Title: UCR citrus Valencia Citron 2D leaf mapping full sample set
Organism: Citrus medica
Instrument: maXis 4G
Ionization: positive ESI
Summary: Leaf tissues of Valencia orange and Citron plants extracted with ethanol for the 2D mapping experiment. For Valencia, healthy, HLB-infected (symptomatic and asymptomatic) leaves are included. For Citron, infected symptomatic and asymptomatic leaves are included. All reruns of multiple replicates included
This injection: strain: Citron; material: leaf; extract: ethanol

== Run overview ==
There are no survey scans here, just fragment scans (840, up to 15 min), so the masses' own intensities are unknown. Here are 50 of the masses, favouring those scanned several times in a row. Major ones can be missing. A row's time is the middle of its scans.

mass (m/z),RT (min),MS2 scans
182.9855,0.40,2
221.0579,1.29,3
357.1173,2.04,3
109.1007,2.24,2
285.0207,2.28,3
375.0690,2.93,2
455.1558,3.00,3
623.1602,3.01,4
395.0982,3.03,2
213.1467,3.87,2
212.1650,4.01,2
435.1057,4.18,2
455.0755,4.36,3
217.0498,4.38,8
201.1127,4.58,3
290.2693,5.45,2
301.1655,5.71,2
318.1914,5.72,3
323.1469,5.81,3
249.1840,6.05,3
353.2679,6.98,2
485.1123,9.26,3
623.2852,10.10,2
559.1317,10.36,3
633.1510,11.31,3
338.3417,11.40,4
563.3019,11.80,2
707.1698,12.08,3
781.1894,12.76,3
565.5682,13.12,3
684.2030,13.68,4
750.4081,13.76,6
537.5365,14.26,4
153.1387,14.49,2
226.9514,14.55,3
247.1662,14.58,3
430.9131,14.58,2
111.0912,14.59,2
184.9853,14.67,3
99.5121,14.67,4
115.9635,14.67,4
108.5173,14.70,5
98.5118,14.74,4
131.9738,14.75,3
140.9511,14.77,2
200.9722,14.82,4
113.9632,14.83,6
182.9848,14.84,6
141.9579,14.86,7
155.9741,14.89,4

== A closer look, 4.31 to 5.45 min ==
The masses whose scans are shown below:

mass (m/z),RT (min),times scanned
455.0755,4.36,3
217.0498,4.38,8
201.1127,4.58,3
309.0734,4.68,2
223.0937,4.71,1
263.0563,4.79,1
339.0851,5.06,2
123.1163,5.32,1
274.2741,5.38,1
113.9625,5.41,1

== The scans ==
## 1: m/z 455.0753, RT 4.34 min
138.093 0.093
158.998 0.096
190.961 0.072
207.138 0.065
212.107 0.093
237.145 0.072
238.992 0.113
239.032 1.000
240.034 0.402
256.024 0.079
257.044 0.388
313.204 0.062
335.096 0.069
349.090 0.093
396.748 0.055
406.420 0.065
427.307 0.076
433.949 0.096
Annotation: Tentative composition C24H16NaO8+. Estimated probability 0.55.

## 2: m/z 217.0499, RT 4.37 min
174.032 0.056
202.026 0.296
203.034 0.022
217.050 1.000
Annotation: Putatively Bergapten (C12H8O4, [M+H]+): COc1c2ccoc2cc2oc(=O)ccc12 Could also be Isobergaptene (COc1cc2occc2c2oc(=O)ccc12). Class: Phenylpropanoids and polyketides > Coumarins and derivatives.
Fragment ions: 203.034 = C11H7O4+ (loss of CH2) | 217.050 = precursor

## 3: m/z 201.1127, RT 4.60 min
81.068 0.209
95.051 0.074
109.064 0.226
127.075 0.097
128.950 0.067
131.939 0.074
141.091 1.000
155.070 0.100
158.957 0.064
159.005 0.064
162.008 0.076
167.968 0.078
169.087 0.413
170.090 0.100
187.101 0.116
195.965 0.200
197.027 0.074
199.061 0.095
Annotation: Likely formula C10H16O4 ([M+H]+, ion C10H17O4+). Estimated probability 0.80.
Fragment ions: 109.064 = C7H9O+ (loss of C3H8O3) | 127.075 = C7H11O2+ (loss of C3H6O2) | 141.091 = C8H13O2+ (loss of C2H4O2) | 155.070 = C8H11O3+ (loss of C2H6O) | 169.087 = C9H13O3+ (loss of CH4O)

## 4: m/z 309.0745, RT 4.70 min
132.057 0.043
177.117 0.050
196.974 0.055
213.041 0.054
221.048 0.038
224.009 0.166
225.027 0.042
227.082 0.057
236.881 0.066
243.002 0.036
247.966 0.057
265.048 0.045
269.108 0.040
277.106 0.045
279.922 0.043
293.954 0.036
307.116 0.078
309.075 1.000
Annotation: Tentative composition C16H14NaO5+. This scan alone may not settle the call.

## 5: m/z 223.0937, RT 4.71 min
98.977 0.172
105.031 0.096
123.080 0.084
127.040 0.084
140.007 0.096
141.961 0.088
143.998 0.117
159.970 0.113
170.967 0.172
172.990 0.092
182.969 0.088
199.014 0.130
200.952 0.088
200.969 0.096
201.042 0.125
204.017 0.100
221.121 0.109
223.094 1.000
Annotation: Tentative composition C10H16NaO4+. This ion alone may not settle the call. Some main peaks are unassigned, so the spectrum may be mixed.

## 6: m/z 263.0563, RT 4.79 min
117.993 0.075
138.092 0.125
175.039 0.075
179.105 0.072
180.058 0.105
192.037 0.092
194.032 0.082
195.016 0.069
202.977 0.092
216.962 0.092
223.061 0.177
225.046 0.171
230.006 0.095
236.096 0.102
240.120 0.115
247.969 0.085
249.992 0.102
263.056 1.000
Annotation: Reads as siloxane background ion. This scan alone may not settle the call. Estimated probability 0.93.

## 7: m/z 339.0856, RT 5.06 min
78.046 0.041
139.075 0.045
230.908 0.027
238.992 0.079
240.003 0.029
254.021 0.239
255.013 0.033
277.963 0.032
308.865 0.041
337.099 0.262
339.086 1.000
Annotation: Ion formula C17H16NaO6+; adduct and structure open. This scan alone may not settle the call.

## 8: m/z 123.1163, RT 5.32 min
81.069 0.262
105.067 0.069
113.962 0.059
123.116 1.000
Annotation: Ion formula C9H15+; adduct and structure open. Estimated probability 0.93.
Fragment ions: 81.069 = C6H9+ (loss of C3H6) | 123.116 = precursor

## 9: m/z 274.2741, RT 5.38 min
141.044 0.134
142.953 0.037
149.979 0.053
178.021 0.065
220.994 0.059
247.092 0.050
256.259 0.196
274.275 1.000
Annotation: Tentative composition C16H36NO2+.

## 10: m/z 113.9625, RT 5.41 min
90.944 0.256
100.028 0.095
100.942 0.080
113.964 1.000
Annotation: Reads as inorganic or metal-containing ion. This scan alone may not settle the call. Estimated probability 0.67.

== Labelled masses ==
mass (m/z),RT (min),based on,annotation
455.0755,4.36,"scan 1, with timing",probably [2M+Na]+ of the molecule that gives 217.0498 (putatively Bergapten or an isomer)
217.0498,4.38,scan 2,"putatively Bergapten or an isomer, C12H8O4 [M+H]+"
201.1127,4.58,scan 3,probably C10H16O4 [M+H]+
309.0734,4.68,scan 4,tentatively C16H14NaO5+
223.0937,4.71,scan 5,tentatively C10H16NaO4+ (the spectrum may be mixed)
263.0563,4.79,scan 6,probably a siloxane background ion
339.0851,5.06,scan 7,probably C17H16NaO6+
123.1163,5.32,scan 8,C9H15+
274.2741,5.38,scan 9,tentatively C16H36NO2+
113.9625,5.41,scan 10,probably an inorganic or metal-containing ion

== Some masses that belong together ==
- At 4.38 min, 2 masses probably come from one molecule, putatively Bergapten or an isomer (C12H8O4): 217.0498 [M+H]+ and 455.0755 [2M+Na]+.